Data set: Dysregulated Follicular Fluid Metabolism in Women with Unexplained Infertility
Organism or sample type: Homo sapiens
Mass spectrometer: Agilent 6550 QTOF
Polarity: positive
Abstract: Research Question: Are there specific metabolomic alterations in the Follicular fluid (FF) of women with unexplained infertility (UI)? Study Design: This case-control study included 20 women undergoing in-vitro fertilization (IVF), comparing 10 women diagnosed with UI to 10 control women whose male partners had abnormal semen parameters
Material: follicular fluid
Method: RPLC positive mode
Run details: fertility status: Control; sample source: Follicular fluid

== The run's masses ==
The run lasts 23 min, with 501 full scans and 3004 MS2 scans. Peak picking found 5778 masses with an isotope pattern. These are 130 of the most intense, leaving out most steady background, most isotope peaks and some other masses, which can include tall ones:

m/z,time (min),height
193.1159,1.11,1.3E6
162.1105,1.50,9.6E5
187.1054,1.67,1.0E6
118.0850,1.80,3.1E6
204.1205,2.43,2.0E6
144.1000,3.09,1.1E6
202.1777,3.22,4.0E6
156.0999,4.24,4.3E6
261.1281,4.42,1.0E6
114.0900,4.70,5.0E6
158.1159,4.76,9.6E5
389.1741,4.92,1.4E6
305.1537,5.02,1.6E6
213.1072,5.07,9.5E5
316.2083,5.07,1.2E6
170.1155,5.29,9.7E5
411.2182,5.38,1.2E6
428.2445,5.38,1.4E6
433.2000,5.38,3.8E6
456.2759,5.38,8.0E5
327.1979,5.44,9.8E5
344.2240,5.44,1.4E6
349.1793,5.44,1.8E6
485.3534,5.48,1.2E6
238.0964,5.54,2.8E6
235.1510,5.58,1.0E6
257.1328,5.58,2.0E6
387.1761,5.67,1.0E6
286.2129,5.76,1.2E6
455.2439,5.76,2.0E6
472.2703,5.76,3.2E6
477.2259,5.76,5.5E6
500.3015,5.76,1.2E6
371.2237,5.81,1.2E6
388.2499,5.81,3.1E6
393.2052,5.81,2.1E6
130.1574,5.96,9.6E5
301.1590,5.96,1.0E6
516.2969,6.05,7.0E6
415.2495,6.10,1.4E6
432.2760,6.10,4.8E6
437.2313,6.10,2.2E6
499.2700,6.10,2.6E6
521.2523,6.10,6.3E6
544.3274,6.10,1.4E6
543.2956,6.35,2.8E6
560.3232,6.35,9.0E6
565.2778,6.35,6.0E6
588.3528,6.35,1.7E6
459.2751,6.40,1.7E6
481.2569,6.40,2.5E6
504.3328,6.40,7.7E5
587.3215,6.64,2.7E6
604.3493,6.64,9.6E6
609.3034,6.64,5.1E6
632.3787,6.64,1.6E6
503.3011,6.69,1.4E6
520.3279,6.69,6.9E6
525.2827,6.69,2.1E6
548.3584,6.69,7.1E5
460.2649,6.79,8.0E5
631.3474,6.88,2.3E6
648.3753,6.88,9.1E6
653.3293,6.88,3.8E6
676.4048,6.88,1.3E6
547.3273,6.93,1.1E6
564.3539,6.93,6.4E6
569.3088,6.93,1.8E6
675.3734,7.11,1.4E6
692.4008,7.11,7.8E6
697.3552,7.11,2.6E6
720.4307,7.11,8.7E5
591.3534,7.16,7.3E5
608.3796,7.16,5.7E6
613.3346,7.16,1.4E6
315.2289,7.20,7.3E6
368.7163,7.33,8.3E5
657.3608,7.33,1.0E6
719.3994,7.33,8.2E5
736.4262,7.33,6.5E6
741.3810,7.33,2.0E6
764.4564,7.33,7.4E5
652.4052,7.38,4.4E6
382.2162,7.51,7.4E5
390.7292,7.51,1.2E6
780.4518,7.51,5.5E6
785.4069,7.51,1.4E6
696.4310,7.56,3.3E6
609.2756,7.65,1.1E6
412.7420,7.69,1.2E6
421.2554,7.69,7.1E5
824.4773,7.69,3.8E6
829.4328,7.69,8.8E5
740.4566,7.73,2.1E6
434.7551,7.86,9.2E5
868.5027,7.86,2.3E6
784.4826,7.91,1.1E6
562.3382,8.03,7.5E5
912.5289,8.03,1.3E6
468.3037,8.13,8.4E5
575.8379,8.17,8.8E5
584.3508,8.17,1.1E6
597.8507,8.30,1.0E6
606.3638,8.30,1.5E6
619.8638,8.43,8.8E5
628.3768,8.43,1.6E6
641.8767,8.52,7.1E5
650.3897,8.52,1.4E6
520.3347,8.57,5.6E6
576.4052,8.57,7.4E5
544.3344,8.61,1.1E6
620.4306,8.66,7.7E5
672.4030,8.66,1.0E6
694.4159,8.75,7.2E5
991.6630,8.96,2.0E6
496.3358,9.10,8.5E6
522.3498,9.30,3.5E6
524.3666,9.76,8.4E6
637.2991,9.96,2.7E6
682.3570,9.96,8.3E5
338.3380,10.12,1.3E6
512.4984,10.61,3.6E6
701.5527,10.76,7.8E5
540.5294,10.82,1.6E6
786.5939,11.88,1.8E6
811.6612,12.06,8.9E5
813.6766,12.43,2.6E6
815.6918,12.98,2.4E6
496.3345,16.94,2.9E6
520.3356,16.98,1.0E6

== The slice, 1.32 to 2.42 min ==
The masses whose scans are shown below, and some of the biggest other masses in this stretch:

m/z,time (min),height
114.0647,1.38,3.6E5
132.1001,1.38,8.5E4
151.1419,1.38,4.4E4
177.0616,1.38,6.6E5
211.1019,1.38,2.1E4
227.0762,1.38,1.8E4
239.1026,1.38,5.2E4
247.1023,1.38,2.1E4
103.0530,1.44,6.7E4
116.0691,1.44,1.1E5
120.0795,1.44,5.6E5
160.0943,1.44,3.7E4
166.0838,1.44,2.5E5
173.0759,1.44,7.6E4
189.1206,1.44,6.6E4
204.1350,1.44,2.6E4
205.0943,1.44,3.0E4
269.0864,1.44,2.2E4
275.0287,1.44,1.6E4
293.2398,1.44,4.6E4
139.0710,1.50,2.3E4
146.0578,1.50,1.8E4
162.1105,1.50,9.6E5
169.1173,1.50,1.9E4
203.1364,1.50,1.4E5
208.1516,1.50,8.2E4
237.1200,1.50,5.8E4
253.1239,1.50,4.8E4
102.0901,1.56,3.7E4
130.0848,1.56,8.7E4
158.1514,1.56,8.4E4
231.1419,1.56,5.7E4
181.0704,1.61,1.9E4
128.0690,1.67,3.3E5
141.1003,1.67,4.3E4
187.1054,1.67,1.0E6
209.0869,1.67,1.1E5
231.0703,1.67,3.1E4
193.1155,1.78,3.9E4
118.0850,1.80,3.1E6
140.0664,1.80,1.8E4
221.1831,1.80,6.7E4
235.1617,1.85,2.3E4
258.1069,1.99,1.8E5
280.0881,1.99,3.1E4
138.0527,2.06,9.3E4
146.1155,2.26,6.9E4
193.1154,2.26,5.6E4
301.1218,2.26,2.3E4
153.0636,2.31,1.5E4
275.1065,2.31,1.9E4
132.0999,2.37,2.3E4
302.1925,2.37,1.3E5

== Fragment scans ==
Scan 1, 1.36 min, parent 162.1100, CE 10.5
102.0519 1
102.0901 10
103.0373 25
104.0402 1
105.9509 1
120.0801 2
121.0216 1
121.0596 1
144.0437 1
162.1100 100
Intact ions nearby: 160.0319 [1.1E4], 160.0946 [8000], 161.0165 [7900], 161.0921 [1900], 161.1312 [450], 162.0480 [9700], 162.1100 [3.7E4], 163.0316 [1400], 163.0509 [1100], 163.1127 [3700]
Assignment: Composition C7H16NO3+; not identified further. Estimated probability 1.00.
Annotated peaks:
162.1100 C7H16NO3+ (precursor)
103.0373 C4H7O3+ loss of C3H9N
102.0901 C5H12NO+ loss of C2H4O2

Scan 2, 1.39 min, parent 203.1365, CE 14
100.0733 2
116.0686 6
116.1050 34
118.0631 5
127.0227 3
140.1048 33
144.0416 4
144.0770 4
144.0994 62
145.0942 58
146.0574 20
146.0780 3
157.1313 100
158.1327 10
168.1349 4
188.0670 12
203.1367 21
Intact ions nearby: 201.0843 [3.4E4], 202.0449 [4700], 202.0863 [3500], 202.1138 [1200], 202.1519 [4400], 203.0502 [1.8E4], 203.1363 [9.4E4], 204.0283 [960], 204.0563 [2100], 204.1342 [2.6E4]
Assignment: Ion formula probably C9H19N2O3+. Another ion of the same compound would help confirm this. Some main peaks are unassigned, so the spectrum may be mixed.

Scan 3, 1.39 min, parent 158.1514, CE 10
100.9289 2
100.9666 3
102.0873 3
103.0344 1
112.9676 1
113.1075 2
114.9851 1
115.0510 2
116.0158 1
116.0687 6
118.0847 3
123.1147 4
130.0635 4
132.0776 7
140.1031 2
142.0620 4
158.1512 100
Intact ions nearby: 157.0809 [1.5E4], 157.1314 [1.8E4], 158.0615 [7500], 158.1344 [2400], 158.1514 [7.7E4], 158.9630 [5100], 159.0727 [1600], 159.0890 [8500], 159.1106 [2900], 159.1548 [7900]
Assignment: Precursor loses H2O + NH3 to 123.1147.

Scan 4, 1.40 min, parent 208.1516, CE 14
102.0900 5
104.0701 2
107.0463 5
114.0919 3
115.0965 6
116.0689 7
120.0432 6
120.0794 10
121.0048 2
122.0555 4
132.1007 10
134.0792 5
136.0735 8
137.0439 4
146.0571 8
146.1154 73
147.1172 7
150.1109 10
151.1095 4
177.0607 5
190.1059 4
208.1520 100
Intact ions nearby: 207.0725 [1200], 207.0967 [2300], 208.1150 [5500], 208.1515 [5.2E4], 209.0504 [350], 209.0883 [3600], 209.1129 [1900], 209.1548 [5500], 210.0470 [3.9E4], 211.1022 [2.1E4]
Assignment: Ion formula probably C9H22NO4+. This spectrum alone may not be enough to confirm it. Estimated probability 0.81.
Candidates for C9H22NO4 [M]+, with the chance of each:
0.14 tris(2-hydroxyethyl)-(2-hydroxypropyl)azanium, CC(O)C[N+](CCO)(CCO)CCO
0.06 tris(2-hydroxyethyl)-(3-hydroxypropyl)azanium, OCCC[N+](CCO)(CCO)CCO
0.80 none of these
Annotated peaks:
208.1520 C9H22NO4+ (precursor)
150.1109 C6H16NO3+ loss of C3H6O
146.1154 C7H16NO2+ loss of C2H6O2
134.0792 C5H12NO3+ loss of C4H10O
132.1007 C6H14NO2+ loss of C3H8O2
120.0794 C8H10N+
102.0900 C5H12NO+

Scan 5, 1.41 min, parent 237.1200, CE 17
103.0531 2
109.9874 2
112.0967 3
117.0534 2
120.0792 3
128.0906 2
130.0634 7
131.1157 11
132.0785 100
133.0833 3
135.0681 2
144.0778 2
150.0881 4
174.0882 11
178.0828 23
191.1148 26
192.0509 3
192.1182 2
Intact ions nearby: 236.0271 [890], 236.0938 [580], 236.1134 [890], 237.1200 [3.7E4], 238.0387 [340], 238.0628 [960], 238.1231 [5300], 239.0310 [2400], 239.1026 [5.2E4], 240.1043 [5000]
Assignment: Precursor loses CH2O2 to 191.1148. Low-mass fragments fit 130.0634 C9H8N+.

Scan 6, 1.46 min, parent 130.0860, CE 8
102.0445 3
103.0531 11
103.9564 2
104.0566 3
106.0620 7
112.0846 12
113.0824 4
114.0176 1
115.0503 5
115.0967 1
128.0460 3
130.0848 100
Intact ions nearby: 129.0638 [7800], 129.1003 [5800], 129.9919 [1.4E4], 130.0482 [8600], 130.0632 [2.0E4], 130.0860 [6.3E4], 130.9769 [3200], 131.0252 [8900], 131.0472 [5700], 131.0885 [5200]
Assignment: Not annotated.

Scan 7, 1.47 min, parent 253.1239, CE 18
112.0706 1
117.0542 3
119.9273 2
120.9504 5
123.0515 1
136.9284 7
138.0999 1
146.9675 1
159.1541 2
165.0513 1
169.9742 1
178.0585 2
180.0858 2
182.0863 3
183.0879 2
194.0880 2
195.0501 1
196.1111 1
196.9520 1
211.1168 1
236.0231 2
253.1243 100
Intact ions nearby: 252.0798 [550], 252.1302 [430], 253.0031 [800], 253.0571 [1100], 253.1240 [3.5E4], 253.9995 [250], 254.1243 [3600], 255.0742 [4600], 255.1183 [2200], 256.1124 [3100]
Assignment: Unknown.

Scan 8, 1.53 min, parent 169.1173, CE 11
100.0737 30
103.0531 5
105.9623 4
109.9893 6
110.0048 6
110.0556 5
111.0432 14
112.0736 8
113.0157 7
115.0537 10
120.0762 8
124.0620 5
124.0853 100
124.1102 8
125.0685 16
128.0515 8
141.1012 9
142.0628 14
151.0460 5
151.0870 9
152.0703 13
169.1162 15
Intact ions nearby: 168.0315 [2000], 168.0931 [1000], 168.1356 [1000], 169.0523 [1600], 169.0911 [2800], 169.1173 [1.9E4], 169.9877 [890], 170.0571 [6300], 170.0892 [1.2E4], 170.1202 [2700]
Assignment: Low-mass fragments fit 124.1102 C8H14N+, 124.0853 C6H10N3+.

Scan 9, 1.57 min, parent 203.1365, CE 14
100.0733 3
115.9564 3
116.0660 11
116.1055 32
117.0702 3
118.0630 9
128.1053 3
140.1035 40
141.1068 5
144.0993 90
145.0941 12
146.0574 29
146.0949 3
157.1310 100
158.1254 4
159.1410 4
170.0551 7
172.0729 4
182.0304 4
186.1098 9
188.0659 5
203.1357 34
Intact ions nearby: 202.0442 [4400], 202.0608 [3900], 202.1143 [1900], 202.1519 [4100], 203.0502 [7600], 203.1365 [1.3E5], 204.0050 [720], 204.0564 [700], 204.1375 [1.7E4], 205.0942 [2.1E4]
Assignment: Ion formula probably C9H19N2O3+. This scan alone may not settle the call. Some main peaks are unassigned, so the spectrum may be mixed.

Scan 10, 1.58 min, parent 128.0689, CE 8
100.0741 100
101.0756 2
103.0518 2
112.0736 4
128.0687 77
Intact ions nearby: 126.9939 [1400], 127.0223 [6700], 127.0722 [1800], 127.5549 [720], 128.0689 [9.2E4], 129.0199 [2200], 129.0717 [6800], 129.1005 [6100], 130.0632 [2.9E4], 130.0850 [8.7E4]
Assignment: Ion formula probably C6H10NO2+. Another ion of the same compound would help confirm this. Estimated probability 0.84.
Annotated peaks:
128.0687 C6H10NO2+ (precursor)
100.0741 C5H10NO+ loss of CO

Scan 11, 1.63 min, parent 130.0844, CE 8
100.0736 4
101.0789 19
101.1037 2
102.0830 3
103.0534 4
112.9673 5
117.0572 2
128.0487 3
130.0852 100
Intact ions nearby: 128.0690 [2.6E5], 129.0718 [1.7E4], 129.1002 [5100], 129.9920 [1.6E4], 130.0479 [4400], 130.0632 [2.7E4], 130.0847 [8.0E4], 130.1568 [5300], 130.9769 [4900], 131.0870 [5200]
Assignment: Ion formula probably C6H12NO2+. This scan alone may not settle the call.

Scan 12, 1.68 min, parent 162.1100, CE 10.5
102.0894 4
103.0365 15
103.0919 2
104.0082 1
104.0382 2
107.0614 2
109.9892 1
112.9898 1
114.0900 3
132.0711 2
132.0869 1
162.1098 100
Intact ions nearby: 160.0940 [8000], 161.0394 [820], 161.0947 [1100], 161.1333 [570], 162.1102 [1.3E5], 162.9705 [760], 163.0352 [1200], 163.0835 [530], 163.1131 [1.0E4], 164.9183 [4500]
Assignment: Precursor loses C3H9N to 103.0365, C2H4O2 to 102.0894.

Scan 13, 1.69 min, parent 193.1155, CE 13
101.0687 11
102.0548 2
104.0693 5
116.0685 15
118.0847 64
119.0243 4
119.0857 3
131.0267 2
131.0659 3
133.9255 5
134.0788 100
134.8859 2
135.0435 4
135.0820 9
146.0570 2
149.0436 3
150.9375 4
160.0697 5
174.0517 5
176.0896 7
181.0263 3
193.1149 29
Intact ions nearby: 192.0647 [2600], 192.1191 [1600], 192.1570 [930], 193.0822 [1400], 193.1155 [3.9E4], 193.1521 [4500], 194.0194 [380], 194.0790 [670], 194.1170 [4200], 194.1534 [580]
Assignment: Precursor loses C2H5NO2 to 118.0847. Low-mass fragments fit 118.0847 C5H12NO2+.

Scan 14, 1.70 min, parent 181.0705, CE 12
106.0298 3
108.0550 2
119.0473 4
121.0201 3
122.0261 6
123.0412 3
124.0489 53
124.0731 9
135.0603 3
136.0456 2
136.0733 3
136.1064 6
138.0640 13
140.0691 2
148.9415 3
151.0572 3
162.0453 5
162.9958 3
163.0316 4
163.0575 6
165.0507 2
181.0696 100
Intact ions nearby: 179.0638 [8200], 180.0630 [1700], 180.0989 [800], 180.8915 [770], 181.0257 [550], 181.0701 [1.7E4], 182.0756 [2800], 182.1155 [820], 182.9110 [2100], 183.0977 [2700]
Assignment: Likely formula C7H8N4O2 ([M+H]+, ion C7H9N4O2+). Estimated probability 0.90.
Candidates for C7H8N4O2 [M+H]+, with the chance of each:
0.26 Paraxanthine, Cn1c(O)nc2ncn(C)c2c1=O
0.16 Theophylline, Cn1c(=O)c2[nH]cnc2n(C)c1=O
0.13 Cn1c2ncnc-2c(O)n(C)c1=O
0.08 3,9-dimethylpurine-2,6-dione, Cn1cnc2c(=O)[nH]c(=O)n(C)c21
0.37 none of these
Annotated peaks:
181.0696 C7H9N4O2+ (precursor)
124.0731 C5H8N4+•
124.0489 C5H6N3O+ loss of C2H3NO
108.0550 C5H6N3+ loss of C2H3NO2

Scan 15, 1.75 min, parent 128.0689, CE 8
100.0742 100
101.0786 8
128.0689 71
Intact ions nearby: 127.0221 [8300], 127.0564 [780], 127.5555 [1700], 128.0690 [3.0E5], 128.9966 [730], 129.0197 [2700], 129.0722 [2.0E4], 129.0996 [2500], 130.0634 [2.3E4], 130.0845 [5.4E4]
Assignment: Ion formula probably C6H10NO2+. Another ion of the same compound would help confirm this. Estimated probability 0.81.
Annotated peaks:
128.0689 C6H10NO2+ (precursor)
100.0742 C5H10NO+ loss of CO

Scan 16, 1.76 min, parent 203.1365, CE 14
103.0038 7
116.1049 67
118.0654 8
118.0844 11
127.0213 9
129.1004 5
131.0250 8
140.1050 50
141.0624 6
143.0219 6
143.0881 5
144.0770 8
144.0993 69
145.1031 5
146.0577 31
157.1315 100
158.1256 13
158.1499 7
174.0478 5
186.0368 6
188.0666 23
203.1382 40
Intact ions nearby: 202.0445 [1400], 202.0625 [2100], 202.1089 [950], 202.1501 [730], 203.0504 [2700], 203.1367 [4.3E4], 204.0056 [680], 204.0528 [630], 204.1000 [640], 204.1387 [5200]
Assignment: Ion formula probably C9H19N2O3+. This scan alone may not settle the call. Some main peaks are unassigned, so the spectrum may be mixed.

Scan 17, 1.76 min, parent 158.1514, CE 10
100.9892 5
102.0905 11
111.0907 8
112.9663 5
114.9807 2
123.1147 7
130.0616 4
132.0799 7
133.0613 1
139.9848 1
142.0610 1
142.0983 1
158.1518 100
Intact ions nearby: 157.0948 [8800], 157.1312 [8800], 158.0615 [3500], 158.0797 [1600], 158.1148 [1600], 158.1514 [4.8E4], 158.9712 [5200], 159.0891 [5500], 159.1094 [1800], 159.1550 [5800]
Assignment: Precursor loses H2O + NH3 to 123.1147.

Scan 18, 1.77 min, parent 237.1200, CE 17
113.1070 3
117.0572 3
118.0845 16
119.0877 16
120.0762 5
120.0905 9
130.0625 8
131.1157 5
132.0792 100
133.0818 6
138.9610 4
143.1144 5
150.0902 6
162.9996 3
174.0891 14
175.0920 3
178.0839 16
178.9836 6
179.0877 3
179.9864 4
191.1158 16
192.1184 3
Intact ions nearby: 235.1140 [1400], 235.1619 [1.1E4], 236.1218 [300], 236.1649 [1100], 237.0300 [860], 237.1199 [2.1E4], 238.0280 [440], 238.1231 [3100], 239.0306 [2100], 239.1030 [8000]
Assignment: Precursor loses CH2O2 to 191.1158. Low-mass fragments fit 132.0792 C9H10N+, 118.0845 C5H12NO2+.

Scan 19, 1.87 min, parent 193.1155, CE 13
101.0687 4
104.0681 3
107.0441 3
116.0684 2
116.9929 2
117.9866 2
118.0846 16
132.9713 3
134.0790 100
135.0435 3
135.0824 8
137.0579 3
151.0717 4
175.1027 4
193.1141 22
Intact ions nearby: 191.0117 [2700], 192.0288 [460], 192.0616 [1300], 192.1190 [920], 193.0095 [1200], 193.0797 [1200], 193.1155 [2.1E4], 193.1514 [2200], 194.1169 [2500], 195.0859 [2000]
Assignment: Precursor loses C2H5NO2 to 118.0846. Low-mass fragments fit 118.0846 C5H12NO2+.

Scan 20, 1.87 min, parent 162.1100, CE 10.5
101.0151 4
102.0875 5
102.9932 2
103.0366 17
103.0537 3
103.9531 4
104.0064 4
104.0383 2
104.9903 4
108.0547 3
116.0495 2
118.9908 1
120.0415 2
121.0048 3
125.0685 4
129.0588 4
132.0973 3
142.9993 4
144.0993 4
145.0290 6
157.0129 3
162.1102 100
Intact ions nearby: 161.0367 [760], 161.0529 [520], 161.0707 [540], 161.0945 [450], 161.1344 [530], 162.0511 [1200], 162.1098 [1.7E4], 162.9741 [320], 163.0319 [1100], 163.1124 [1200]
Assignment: Precursor loses H2O to 144.0993, C3H9N to 103.0366.

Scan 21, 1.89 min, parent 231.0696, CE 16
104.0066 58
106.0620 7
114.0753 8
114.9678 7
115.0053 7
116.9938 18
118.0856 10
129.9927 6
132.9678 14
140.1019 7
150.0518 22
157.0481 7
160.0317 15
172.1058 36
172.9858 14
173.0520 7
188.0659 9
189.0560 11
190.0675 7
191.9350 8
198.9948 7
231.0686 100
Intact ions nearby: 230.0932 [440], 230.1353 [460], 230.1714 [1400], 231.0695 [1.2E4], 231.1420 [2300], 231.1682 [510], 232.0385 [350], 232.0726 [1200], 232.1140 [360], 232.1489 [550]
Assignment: Unknown.

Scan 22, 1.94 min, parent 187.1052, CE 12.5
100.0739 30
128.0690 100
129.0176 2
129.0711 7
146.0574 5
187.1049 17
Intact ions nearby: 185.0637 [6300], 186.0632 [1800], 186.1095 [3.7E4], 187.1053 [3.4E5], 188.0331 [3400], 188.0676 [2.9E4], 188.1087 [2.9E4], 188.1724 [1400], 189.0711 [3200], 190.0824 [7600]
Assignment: Ion formula probably C8H15N2O3+. This spectrum alone may not be enough to confirm it. Estimated probability 0.55.
Annotated peaks:
187.1049 C8H15N2O3+ (precursor)
128.0690 C6H10NO2+ loss of C2H5NO
100.0739 C5H10NO+ loss of C3H5NO2

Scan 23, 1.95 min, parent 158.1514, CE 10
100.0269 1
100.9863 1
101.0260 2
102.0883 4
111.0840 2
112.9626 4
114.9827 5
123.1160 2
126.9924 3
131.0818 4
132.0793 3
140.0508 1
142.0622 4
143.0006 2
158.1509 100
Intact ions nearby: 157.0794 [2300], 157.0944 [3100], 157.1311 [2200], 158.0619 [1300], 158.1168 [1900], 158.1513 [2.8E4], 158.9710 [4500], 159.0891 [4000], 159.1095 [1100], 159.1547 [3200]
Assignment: Precursor loses C4H8 to 102.0883.

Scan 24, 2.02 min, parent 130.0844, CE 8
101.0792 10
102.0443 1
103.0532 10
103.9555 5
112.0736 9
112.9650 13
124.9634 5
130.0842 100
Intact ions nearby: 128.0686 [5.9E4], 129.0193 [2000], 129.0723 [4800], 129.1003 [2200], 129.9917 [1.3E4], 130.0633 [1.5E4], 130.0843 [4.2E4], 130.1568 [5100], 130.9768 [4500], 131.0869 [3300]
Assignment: Ion formula probably C6H12NO2+. This scan alone may not settle the call.

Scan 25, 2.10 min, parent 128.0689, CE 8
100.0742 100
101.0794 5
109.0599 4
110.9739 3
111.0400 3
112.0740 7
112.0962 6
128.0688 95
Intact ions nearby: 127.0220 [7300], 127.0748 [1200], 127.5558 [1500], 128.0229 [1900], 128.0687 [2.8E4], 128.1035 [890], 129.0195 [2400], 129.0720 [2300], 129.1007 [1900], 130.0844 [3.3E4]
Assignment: Elutes with scan 22, which has this ion among its fragments, so it may be a piece broken off in the ion source. From this scan alone: Ion formula probably C6H10NO2+. This spectrum alone may not be enough to confirm it. Estimated probability 0.69.
Candidates for C6H11NO3 [M+H-H2O]+, with the chance of each:
0.18 adipamic acid, NC(=O)CCCCC(=O)O
0.82 none of these
Annotated peaks:
128.0688 C6H10NO2+ (precursor)
100.0742 C5H10NO+ loss of CO

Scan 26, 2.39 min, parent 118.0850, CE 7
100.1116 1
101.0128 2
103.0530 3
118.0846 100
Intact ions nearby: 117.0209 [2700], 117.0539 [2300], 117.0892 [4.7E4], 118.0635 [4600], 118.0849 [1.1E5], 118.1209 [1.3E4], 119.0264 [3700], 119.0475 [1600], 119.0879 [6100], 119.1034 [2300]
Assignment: Ion formula probably C5H12NO2+.

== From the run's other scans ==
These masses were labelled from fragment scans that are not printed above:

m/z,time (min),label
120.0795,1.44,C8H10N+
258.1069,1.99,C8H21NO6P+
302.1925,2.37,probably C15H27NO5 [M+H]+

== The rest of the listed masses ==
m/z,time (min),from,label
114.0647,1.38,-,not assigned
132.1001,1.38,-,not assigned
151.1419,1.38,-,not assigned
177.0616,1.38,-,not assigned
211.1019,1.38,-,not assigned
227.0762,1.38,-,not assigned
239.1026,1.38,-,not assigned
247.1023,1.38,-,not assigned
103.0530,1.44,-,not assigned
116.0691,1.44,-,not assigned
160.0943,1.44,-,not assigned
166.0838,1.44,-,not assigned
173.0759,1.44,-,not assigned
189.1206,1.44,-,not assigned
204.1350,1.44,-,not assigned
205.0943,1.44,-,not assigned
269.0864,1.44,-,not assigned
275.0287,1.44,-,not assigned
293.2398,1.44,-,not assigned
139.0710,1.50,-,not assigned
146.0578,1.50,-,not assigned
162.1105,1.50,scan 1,C7H16NO3+
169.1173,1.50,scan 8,not assigned
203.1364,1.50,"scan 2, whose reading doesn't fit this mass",not assigned
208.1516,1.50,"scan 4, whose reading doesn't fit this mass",not assigned
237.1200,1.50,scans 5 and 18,not assigned
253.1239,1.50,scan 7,not assigned
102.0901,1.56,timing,probably an in-source fragment of the molecule that gives 162.1105 (C7H16NO3+)
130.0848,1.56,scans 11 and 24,tentatively C6H12NO2+
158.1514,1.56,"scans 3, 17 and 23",not assigned
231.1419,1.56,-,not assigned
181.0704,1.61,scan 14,probably C7H8N4O2 [M+H]+
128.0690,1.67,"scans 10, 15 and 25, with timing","C6H10NO2+, probably an in-source fragment of the molecule that gives 187.1054 (tentatively C8H14N2O3)"
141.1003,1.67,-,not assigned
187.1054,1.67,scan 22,"tentatively C8H15N2O3+, which with 209.0869, 231.0703 and 128.0690 fits [M+H]+ of C8H14N2O3"
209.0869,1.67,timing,probably [M+Na]+ of the molecule that gives 187.1054 (tentatively C8H14N2O3)
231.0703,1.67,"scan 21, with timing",probably [M+2Na-H]+ of the molecule that gives 187.1054 (tentatively C8H14N2O3)
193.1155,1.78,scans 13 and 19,not assigned
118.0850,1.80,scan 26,"tentatively C5H12NO2+, which with 140.0664 and 235.1617 fits [M+H]+ of C5H11NO2"
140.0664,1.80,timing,probably [M+Na]+ of the molecule that gives 118.0850 (tentatively C5H11NO2)
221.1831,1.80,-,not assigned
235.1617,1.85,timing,probably [2M+H]+ of the molecule that gives 118.0850 (tentatively C5H11NO2)
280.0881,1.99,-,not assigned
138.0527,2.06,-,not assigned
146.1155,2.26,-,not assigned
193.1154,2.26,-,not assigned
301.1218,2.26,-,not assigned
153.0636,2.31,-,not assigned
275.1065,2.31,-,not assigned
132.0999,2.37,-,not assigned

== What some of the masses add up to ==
- At 1.67 min, 4 masses probably come from one molecule, C8H14N2O3: 187.1054 [M+H]+, 209.0869 [M+Na]+, 231.0703 [M+2Na-H]+ and 128.0690 fragment.
- At 1.80 min, 3 masses probably come from one molecule, C5H11NO2: 118.0850 [M+H]+, 140.0664 [M+Na]+ and 235.1617 [2M+H]+.